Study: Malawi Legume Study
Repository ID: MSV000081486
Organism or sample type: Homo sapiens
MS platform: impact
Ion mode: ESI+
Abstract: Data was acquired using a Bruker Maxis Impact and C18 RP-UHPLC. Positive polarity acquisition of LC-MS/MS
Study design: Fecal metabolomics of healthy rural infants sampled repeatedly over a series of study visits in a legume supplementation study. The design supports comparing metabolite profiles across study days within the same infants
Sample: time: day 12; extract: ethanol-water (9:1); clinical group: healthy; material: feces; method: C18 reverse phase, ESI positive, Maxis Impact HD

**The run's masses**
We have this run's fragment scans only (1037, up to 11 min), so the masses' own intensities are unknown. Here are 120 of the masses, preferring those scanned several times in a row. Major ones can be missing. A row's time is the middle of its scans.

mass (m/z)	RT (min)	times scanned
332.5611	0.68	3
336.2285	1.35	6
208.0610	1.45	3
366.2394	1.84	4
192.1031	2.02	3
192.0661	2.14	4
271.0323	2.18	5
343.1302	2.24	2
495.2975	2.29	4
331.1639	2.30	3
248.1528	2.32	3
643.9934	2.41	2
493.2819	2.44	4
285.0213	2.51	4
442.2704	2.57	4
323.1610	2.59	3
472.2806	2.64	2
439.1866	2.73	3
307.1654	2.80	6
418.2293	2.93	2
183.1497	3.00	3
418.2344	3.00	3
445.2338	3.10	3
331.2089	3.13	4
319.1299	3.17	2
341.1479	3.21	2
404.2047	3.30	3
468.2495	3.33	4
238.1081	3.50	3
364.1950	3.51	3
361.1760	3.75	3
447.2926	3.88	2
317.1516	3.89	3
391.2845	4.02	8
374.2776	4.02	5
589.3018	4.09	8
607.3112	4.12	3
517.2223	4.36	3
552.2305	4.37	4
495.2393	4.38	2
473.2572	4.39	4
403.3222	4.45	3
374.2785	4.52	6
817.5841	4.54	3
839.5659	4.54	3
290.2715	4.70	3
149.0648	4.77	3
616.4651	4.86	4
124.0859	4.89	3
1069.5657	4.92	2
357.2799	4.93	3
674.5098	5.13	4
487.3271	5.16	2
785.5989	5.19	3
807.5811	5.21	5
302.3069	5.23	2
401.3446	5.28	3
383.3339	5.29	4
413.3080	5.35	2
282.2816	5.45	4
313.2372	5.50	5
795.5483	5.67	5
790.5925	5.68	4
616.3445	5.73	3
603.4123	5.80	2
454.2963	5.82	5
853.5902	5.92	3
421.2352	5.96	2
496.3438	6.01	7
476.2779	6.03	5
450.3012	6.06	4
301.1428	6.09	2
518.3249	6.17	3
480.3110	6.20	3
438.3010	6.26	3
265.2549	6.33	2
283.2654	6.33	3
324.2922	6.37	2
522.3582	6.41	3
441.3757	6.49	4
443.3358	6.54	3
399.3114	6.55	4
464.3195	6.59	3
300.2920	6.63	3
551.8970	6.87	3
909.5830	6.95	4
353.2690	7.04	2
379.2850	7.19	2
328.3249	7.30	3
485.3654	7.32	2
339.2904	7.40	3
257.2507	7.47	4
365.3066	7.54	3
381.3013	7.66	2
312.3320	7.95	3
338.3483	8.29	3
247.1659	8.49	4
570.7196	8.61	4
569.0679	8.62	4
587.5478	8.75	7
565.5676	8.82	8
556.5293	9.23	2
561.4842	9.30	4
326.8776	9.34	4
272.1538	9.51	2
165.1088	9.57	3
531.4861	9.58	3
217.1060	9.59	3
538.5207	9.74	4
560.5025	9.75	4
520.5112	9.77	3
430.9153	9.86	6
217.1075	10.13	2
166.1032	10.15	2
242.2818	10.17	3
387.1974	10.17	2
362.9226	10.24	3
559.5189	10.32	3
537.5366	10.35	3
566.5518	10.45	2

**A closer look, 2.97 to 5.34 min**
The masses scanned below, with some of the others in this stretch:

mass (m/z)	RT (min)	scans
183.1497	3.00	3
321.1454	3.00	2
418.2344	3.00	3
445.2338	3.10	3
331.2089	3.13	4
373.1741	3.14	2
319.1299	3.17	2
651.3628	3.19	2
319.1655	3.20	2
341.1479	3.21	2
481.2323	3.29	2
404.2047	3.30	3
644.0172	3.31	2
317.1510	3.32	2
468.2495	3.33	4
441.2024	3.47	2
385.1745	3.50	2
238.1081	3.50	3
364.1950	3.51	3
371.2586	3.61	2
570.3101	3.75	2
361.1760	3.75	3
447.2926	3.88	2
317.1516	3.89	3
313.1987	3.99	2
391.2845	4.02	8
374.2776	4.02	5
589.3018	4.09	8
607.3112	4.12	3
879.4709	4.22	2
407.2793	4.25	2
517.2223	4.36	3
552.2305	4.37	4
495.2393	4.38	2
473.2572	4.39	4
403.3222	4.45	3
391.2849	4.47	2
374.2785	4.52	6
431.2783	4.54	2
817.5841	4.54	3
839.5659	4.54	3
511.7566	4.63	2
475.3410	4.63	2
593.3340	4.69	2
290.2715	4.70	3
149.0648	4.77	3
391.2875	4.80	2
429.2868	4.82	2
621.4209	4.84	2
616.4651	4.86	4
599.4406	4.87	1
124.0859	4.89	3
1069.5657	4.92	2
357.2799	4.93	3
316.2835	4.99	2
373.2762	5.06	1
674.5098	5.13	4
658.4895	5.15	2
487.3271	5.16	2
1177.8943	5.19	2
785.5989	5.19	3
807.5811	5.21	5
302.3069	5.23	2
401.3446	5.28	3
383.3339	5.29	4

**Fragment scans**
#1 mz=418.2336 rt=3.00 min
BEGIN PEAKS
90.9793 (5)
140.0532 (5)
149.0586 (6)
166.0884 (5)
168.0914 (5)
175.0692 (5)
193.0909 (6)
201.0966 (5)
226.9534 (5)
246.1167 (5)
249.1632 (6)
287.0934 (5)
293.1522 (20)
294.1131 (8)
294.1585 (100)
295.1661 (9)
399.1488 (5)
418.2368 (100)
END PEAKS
Tentative composition C23H28N7O+.
Peak assignments:
- m/z 418.2368 C23H28N7O+ (precursor)
- m/z 295.1661 C16H19N6+
- m/z 293.1522 C16H17N6+
- m/z 287.0934 C17H11N4O+

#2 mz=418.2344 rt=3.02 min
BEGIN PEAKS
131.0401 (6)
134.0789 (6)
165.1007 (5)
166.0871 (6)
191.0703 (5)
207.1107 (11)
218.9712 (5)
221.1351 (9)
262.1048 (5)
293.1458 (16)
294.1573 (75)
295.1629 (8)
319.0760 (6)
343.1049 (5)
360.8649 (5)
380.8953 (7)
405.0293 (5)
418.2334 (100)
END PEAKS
C23H28N7O+; most likely C23H27N7O as [M+H]+. No structure assigned. A better scan would help confirm this.
Structure candidates for C23H27N7O [M+H]+, most likely first:
- O=C1NCC2(CCCC2)n2c1cc1cnc(Nc3ccc(N4CCCCC4)cn3)nc12: 0.13
- [C-]#[N+]c1c(C2CCNCC2)cc(Nc2cc(C)[nH]n2)nc1NCCOc1ccccc1: 0.05
- other: 0.82

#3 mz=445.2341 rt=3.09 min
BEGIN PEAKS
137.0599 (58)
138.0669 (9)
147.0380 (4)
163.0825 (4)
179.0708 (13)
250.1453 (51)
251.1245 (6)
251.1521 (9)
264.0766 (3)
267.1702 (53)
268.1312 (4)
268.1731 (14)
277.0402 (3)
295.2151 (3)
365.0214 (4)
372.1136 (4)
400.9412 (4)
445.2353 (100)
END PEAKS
C24H33N2O6+; most likely C24H32N2O6 as [M+H]+. No structure assigned.
Structure candidates for C24H32N2O6 [M+H]+, most likely first:
- JBIR-94, COc1cc(CCC(=O)NCCCCNC(=O)CCc2ccc(O)c(OC)c2)ccc1O: 0.39
- other: 0.61
Peak assignments:
- m/z 445.2353 C24H33N2O6+ (precursor)
- m/z 295.2151 C20H27N2+
- m/z 267.1702 C14H23N2O3+
- m/z 251.1245 C9H19N2O6+
- m/z 250.1453 C14H20NO3+
- m/z 179.0708 C10H11O3+
- m/z 137.0599 C8H9O2+

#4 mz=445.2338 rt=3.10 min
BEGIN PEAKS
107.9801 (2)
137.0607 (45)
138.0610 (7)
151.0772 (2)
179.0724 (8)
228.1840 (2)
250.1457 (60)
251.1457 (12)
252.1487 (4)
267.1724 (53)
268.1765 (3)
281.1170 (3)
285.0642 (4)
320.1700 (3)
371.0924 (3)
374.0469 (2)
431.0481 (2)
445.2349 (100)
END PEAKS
[M+H]+ of C24H32N2O6; best candidate, uncertain: JBIR-94, COc1cc(CCC(=O)NCCCCNC(=O)CCc2ccc(O)c(OC)c2)ccc1O.
Structure candidates for C24H32N2O6 [M+H]+, most likely first:
- JBIR-94, COc1cc(CCC(=O)NCCCCNC(=O)CCc2ccc(O)c(OC)c2)ccc1O: 0.64
- other: 0.36
Peak assignments:
- m/z 445.2349 C24H33N2O6+ (precursor)
- m/z 281.1170 C18H17O3+
- m/z 250.1457 C14H20NO3+
- m/z 137.0607 C8H9O2+

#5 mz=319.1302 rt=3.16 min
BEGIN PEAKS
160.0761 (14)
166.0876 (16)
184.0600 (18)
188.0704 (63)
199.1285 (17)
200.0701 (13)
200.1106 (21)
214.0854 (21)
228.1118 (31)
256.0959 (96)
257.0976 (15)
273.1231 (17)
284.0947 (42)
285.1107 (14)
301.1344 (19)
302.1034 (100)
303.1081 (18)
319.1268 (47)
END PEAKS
Tentative composition C16H19N2O5+.
Peak assignments:
- m/z 319.1268 C16H19N2O5+ (precursor)
- m/z 302.1034 C16H16NO5+ loss of NH3
- m/z 273.1231 C15H17N2O3+ loss of CH2O2
- m/z 256.0959 C15H14NO3+ loss of CH5NO2
- m/z 214.0854 C13H12NO2+
- m/z 200.0701 C12H10NO2+
- m/z 188.0704 C11H10NO2+
- m/z 184.0600 C8H10NO4+
- m/z 166.0876 C9H12NO2+
- m/z 160.0761 C10H10NO+

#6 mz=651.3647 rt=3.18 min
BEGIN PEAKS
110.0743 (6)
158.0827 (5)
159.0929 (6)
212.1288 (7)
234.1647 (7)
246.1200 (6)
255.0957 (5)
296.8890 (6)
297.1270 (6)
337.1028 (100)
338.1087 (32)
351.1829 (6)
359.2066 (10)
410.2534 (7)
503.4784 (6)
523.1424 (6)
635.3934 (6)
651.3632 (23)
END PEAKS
C32H51N4O10+; most likely C32H50N4O10 as [M+H]+. No structure assigned. A better scan would help confirm this.
Structure candidates for C32H50N4O10 [M+H]+, most likely first:
- CC(C)CC(NC(=O)C(Cc1ccccc1)NCC(=O)C(O)C(O)C(O)CO)C(=O)NC(CC(C)C)C(=O)N1CCCC1C(=O)O (in silico): 0.13
- other: 0.87
Peak assignments:
- m/z 651.3632 C32H51N4O10+ (precursor)
- m/z 410.2534 C22H36NO6+
- m/z 212.1288 C11H18NO3+
- m/z 159.0929 C10H11N2+

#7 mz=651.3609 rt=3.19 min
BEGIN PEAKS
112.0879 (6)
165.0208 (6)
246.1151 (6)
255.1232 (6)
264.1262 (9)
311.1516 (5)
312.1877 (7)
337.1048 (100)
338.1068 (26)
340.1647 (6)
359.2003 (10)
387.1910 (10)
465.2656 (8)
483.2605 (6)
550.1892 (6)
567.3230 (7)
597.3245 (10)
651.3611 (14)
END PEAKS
C32H51N4O10+; most likely C32H50N4O10 as [M+H]+. No structure assigned. A better scan would help confirm this.
Structure candidates for C32H50N4O10 [M+H]+, most likely first:
- CC(C)CC(NC(=O)C(Cc1ccccc1)NCC(=O)C(O)C(O)C(O)CO)C(=O)NC(CC(C)C)C(=O)N1CCCC1C(=O)O (in silico): 0.14
- other: 0.86
Peak assignments:
- m/z 651.3611 C32H51N4O10+ (precursor)
- m/z 483.2605 C25H39O9+
- m/z 465.2656 C29H37O5+
- m/z 387.1910 C21H27N2O5+
- m/z 359.2003 C13H31N2O9+
- m/z 340.1647 C19H22N3O3+
- m/z 311.1516 C17H19N4O2+
- m/z 112.0879 C5H10N3+

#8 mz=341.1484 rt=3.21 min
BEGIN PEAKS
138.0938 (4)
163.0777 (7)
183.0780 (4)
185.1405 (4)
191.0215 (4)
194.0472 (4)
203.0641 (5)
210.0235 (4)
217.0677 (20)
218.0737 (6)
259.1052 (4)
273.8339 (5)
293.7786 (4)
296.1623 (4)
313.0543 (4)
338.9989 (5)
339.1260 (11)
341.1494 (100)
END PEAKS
Tentative composition C17H22N2NaO4+. A better scan would help confirm this.

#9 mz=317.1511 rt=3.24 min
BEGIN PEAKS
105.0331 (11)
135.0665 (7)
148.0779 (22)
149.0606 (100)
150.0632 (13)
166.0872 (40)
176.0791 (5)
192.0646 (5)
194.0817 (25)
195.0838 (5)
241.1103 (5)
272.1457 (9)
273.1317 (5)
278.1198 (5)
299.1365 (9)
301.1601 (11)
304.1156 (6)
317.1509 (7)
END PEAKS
Tentative composition C17H21N2O4+.
Peak assignments:
- m/z 317.1509 C17H21N2O4+ (precursor)
- m/z 194.0817 C10H12NO3+
- m/z 192.0646 C10H10NO3+
- m/z 166.0872 C9H12NO2+
- m/z 149.0606 C9H9O2+
- m/z 135.0665 C5H11O4+
- m/z 105.0331 C7H5O+

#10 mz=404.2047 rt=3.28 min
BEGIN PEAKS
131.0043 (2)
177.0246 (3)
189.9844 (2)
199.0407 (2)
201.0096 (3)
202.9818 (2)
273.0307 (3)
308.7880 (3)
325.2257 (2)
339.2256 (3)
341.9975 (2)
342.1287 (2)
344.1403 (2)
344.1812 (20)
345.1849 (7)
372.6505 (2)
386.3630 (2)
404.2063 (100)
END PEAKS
Tentative composition C20H31NNaO6+.
Peak assignments:
- m/z 404.2063 C20H31NNaO6+ (precursor)
- m/z 344.1812 C18H27NNaO4+ loss of C2H4O2
- m/z 199.0407 C12H7O3+

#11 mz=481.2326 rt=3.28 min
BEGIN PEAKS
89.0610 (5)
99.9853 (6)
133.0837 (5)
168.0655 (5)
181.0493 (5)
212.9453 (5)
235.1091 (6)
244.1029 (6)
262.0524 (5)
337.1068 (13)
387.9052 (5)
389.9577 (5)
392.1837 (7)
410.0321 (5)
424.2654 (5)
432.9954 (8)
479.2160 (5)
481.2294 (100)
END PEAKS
Tentative composition C25H34N2NaO6+. Another ion of the same compound would help confirm this.

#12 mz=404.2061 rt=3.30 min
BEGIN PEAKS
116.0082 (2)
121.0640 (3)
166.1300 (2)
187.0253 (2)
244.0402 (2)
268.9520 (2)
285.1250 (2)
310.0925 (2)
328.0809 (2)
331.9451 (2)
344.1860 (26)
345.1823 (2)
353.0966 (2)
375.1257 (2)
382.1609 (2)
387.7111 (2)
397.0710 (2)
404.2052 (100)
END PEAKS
Tentative composition C20H31NNaO6+. A better scan would help confirm this.
Peak assignments:
- m/z 404.2052 C20H31NNaO6+ (precursor)
- m/z 187.0253 C7H7O6+
- m/z 121.0640 C8H9O+

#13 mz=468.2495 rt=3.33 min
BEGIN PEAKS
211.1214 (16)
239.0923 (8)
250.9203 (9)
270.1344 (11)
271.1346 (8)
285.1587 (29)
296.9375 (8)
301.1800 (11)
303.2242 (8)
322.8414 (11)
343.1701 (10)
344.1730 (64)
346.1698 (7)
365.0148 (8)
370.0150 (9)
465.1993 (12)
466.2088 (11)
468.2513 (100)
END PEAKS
Tentative formulas, best first: C26H34N3O5+ 0.10.

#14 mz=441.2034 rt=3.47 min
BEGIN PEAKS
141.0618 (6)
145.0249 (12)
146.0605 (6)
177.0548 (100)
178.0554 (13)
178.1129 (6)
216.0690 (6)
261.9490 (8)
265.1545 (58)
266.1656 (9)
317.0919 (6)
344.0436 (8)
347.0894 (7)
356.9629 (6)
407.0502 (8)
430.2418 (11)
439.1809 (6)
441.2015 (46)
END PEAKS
[M+H]+ of C24H28N2O6; probably Diferuloyl putrescine, COc1cc(C=CC(=O)NCCCCNC(=O)C=Cc2ccc(O)c(OC)c2)ccc1O or a near isomer.
Structure candidates for C24H28N2O6 [M+H]+, most likely first:
- Diferuloyl putrescine, COc1cc(C=CC(=O)NCCCCNC(=O)C=Cc2ccc(O)c(OC)c2)ccc1O: 0.45
- COc1ccc(C=CC(=O)NCCCCNC(=O)C=Cc2ccc(OC)c(O)c2)cc1O: 0.11
- COc1cc(C=CC(=O)N(CCCCN)C(=O)C=Cc2ccc(O)c(OC)c2)ccc1O: 0.05
- other: 0.39
Peak assignments:
- m/z 441.2015 C24H29N2O6+ (precursor)
- m/z 265.1545 C14H21N2O3+
- m/z 177.0548 C10H9O3+
- m/z 146.0605 C9H8NO+
- m/z 145.0249 C4H5N2O4+

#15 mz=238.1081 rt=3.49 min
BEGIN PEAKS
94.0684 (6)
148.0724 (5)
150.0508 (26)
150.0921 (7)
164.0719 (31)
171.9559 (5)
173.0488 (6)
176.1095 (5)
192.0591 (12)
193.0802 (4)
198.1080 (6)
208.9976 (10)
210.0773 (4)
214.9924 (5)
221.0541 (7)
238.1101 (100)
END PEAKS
Precursor loses C2H4 to 210.0773. Small ions: 150.0921 C9H12NO+.

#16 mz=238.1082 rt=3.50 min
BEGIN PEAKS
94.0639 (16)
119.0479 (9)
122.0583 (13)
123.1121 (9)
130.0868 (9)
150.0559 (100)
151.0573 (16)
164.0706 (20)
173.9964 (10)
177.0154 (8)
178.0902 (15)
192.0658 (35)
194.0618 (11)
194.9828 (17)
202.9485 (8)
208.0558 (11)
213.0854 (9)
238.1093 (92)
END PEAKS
C12H16NO4+; most likely C12H15NO4 as [M+H]+. No structure assigned.
Structure candidates for C12H15NO4 [M+H]+, most likely first:
- CCOC(=O)CC1CCNC(=O)c2ccoc21: 0.10
- other: 0.90
Peak assignments:
- m/z 238.1093 C12H16NO4+ (precursor)
- m/z 192.0658 C10H10NO3+ loss of C2H6O
- m/z 164.0706 C9H10NO2+ loss of C3H6O2
- m/z 150.0559 C8H8NO2+ loss of C4H8O2
- m/z 130.0868 C6H12NO2+
- m/z 119.0479 C8H7O+
- m/z 94.0639 C6H8N+

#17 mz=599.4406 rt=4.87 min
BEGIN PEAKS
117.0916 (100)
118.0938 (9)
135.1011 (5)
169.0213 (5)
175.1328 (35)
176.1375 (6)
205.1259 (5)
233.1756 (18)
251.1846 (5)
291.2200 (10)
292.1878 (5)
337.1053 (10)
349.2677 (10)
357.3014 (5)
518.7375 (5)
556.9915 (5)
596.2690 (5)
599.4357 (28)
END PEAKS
[M+H]+ of C30H62O11; best candidate, uncertain: PPG (10), CC(O)COC(C)COC(C)COC(C)COC(C)COC(C)COC(C)COC(C)COC(C)COC(C)CO.
Structure candidates for C30H62O11 [M+H]+, most likely first:
- PPG (10), CC(O)COC(C)COC(C)COC(C)COC(C)COC(C)COC(C)COC(C)COC(C)COC(C)CO: 0.63
- other: 0.37
Peak assignments:
- m/z 599.4357 C30H63O11+ (precursor)
- m/z 251.1846 C12H27O5+
- m/z 233.1756 C12H25O4+
- m/z 175.1328 C9H19O3+
- m/z 135.1011 C6H15O3+
- m/z 117.0916 C6H13O2+

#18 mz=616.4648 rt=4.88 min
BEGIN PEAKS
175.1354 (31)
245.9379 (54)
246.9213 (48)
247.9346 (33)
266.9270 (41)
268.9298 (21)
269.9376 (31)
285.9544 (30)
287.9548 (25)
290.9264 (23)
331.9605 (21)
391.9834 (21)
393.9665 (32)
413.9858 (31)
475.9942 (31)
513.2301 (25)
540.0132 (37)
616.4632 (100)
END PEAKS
Comes out with scan 17, and together they fit one molecule, C30H62O11, as [M+H]+ there and [M+NH4]+ here. The ion is then C30H66NO11+.

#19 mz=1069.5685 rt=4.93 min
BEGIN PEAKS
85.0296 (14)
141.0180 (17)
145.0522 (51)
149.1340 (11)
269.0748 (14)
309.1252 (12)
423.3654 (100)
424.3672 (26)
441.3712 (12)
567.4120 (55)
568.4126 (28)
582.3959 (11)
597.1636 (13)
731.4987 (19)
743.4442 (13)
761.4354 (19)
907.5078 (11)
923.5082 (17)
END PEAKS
Precursor loses C6H10O4 to 923.5082. Small ions: 85.0296 C4H5O2+.

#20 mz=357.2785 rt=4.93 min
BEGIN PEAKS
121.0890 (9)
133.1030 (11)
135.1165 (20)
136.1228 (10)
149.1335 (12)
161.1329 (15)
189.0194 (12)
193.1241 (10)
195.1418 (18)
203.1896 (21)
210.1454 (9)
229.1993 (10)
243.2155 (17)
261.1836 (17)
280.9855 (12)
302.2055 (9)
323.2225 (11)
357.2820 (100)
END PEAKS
Tentative composition C24H37O2+.

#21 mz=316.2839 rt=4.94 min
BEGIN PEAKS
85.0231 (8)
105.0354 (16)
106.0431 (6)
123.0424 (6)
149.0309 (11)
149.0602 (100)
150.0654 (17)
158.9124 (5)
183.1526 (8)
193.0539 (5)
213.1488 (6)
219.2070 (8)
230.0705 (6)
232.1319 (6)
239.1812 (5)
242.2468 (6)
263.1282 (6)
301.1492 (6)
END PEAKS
The ion is C18H38NO3+. A better scan would help confirm this.

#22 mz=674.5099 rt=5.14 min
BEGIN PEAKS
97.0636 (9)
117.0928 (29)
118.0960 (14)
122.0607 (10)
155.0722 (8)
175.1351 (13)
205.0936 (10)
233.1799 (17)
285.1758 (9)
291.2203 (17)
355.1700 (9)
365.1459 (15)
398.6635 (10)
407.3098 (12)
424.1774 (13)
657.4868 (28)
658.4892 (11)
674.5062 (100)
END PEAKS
Tentative composition C33H72NO12+. A better scan would help confirm this.

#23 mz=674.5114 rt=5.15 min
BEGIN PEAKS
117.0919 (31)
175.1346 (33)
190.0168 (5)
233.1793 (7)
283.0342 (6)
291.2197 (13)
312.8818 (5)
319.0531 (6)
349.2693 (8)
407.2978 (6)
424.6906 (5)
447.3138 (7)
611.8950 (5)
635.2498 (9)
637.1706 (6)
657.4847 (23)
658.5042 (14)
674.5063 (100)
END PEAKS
Tentative composition C33H72NO12+. A better scan would help confirm this.

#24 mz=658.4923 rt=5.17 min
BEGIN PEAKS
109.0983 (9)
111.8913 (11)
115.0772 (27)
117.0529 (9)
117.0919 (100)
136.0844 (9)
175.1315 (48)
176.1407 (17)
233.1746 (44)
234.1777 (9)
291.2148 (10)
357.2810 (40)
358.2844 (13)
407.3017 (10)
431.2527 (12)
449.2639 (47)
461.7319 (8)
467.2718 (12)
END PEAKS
Small ions: 117.0919 C6H13O2+.

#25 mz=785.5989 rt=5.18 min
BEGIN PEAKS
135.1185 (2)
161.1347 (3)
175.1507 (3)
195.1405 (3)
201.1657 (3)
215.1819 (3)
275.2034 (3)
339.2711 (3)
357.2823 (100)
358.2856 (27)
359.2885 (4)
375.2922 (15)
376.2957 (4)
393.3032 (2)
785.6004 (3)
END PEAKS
The ion is C48H81O8+. A better scan would help confirm this.

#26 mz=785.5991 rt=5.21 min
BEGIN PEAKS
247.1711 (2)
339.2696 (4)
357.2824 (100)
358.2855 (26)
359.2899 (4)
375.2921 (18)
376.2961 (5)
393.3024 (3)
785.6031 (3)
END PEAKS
The ion is C48H81O8+. A better scan would help confirm this. Some main peaks are unassigned, so the spectrum may be mixed.

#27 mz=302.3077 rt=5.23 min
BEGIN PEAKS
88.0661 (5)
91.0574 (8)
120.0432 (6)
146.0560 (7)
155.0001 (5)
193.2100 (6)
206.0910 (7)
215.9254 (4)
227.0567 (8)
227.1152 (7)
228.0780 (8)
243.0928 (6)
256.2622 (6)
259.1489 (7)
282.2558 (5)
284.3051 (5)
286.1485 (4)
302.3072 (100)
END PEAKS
Tentative composition C18H40NO2+. A better scan would help confirm this.

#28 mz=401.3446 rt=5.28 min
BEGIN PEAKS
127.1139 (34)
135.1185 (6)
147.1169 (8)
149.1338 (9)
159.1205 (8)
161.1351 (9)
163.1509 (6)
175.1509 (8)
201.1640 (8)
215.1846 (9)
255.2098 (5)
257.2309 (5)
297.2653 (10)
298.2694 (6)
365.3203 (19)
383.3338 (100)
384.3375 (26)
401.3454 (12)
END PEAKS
The ion is C27H45O2+. A better scan would help confirm this.
Structure candidates, most likely first:
- alfacalcidol, C=C1C(=CC=C2CCCC3(C)C2CCC3C(C)CCCC(C)C)CC(O)CC1O as [M+H]+: 0.24
- cholesta-5,7-dien-3beta,25-diol, CC(CCCC(C)(C)O)C1CCC2C3=CC=C4CC(O)CCC4(C)C3CCC21C as [M+H]+: 0.11
- 25-epoxycholesterol, CC(CCC1OC1(C)C)C1CCC2C3CC=C4CC(O)CCC4(C)C3CCC12C as [M+H]+: 0.10
- 3beta-hydroxy-5-cholesten-26-al, CC(C=O)CCCC(C)C1CCC2C3CC=C4CC(O)CCC4(C)C3CCC12C as [M+H]+: 0.10
- 24S,25-dihydroxycholesterol, CC(CCC(O)C(C)(C)O)C1CCC2C3CC=C4CC(O)CCC4(C)C3CCC12C as [M+H-H2O]+: 0.07
- other: 0.38
Peak assignments:
- m/z 401.3454 C27H45O2+ (precursor)
- m/z 383.3338 C27H43O+ loss of H2O
- m/z 365.3203 C27H41+ loss of 2 H2O
- m/z 255.2098 C19H27+
- m/z 201.1640 C15H21+
- m/z 149.1338 C11H17+
- m/z 147.1169 C11H15+

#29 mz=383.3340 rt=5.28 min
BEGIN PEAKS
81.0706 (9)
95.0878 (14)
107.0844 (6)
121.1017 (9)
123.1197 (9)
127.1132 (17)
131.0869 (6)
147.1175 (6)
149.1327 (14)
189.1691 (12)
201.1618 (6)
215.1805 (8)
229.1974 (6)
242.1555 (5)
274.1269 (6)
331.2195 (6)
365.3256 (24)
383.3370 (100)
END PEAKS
Small ions: 149.1327 C11H17+, 147.1175 C11H15+, 121.1017 C9H13+, 81.0706 C6H9+.

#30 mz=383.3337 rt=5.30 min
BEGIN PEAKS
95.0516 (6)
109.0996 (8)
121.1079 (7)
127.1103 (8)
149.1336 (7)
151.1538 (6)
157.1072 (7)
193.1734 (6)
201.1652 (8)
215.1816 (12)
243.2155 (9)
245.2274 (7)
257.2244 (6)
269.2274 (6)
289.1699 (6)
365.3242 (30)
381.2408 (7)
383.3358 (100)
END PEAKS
Tentative formulas, best first: C24H47OS+ 0.11. Precursor loses H2O to 365.3242. Small ions: 149.1336 C11H17+.

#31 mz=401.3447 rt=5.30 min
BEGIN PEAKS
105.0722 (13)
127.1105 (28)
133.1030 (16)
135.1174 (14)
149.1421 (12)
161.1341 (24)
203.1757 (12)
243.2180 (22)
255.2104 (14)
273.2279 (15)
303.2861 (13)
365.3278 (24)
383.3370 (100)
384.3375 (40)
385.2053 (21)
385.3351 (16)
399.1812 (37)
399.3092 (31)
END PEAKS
The ion is C27H45O2+. A better scan would help confirm this. Some main peaks are unassigned, so the spectrum may be mixed.

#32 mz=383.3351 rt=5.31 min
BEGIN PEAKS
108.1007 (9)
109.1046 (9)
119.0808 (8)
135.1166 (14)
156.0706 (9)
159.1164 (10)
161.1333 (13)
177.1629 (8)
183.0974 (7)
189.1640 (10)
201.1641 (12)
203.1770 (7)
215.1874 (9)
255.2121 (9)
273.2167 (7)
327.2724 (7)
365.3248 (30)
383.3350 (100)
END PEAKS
Precursor loses H2O to 365.3248, C4H8 to 327.2724. Small ions: 161.1333 C12H17+, 135.1166 C10H15+, 119.0808 C4H11N2O2+.

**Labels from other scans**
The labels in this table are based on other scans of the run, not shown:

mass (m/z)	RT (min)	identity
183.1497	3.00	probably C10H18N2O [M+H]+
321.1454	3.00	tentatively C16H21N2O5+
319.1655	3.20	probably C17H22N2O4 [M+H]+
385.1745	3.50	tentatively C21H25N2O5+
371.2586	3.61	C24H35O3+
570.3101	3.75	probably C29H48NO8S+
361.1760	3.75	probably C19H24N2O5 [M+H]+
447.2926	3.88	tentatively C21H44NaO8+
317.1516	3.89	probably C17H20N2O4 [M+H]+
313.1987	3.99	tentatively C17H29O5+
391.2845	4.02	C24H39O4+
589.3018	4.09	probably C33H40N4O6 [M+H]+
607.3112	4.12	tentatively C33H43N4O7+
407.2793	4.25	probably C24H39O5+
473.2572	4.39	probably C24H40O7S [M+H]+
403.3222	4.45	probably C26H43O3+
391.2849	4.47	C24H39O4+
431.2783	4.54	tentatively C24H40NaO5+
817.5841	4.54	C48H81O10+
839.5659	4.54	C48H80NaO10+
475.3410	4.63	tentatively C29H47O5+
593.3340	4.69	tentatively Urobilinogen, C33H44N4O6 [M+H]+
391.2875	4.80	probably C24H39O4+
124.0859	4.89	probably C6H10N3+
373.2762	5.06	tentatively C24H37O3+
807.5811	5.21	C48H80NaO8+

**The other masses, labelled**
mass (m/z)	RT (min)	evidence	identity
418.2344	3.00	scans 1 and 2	probably C23H27N7O [M+H]+
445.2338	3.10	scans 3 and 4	tentatively JBIR-94, C24H32N2O6 [M+H]+
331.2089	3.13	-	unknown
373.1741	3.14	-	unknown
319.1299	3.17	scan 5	tentatively C16H19N2O5+
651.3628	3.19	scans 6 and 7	probably C32H50N4O10 [M+H]+
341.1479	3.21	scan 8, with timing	probably [M+Na]+ of the molecule that gives 319.1655 (C17H22N2O4)
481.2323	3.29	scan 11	tentatively C25H34N2NaO6+
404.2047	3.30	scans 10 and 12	tentatively C20H31NNaO6+
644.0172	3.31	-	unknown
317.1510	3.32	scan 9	tentatively C17H21N2O4+
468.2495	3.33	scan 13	unknown
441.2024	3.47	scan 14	likely Diferuloyl putrescine or an isomer, C24H28N2O6 [M+H]+
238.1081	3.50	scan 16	probably C12H15NO4 [M+H]+
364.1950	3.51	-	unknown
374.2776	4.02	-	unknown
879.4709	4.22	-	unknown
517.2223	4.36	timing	probably [M+2Na-H]+ of the molecule that gives 473.2572 (C24H40O7S)
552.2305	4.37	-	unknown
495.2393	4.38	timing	probably [M+Na]+ of the molecule that gives 473.2572 (C24H40O7S)
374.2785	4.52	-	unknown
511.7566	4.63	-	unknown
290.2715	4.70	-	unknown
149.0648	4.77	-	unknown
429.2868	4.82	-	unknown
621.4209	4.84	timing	probably [M+Na]+ of the molecule that gives 599.4406 (tentatively PPG (10)), usually a lab contaminant
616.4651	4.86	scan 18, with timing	probably [M+NH4]+ of the molecule that gives 599.4406 (tentatively PPG (10)), usually a lab contaminant
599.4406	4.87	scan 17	tentatively PPG (10), C30H62O11 [M+H]+, usually a lab contaminant
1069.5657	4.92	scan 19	unknown
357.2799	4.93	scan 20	tentatively C24H37O2+
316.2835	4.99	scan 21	probably C18H38NO3+
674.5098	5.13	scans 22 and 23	tentatively C33H72NO12+
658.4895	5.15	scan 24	unknown
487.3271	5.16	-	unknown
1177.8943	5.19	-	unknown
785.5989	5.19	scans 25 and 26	probably C48H81O8+
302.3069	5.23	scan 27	tentatively C18H40NO2+
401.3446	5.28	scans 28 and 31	probably C27H45O2+
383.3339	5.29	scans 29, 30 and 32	unknown

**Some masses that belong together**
- At 3.20 min, 2 masses probably come from one molecule, C17H22N2O4: 319.1655 [M+H]+ and 341.1479 [M+Na]+.
- At 4.39 min, 3 masses probably come from one molecule, C24H40O7S: 473.2572 [M+H]+, 495.2393 [M+Na]+ and 517.2223 [M+2Na-H]+.
- At 4.87 min, 3 masses probably come from one molecule, tentatively PPG (10) (C30H62O11), usually a lab contaminant: 599.4406 [M+H]+, 621.4209 [M+Na]+ and 616.4651 [M+NH4]+.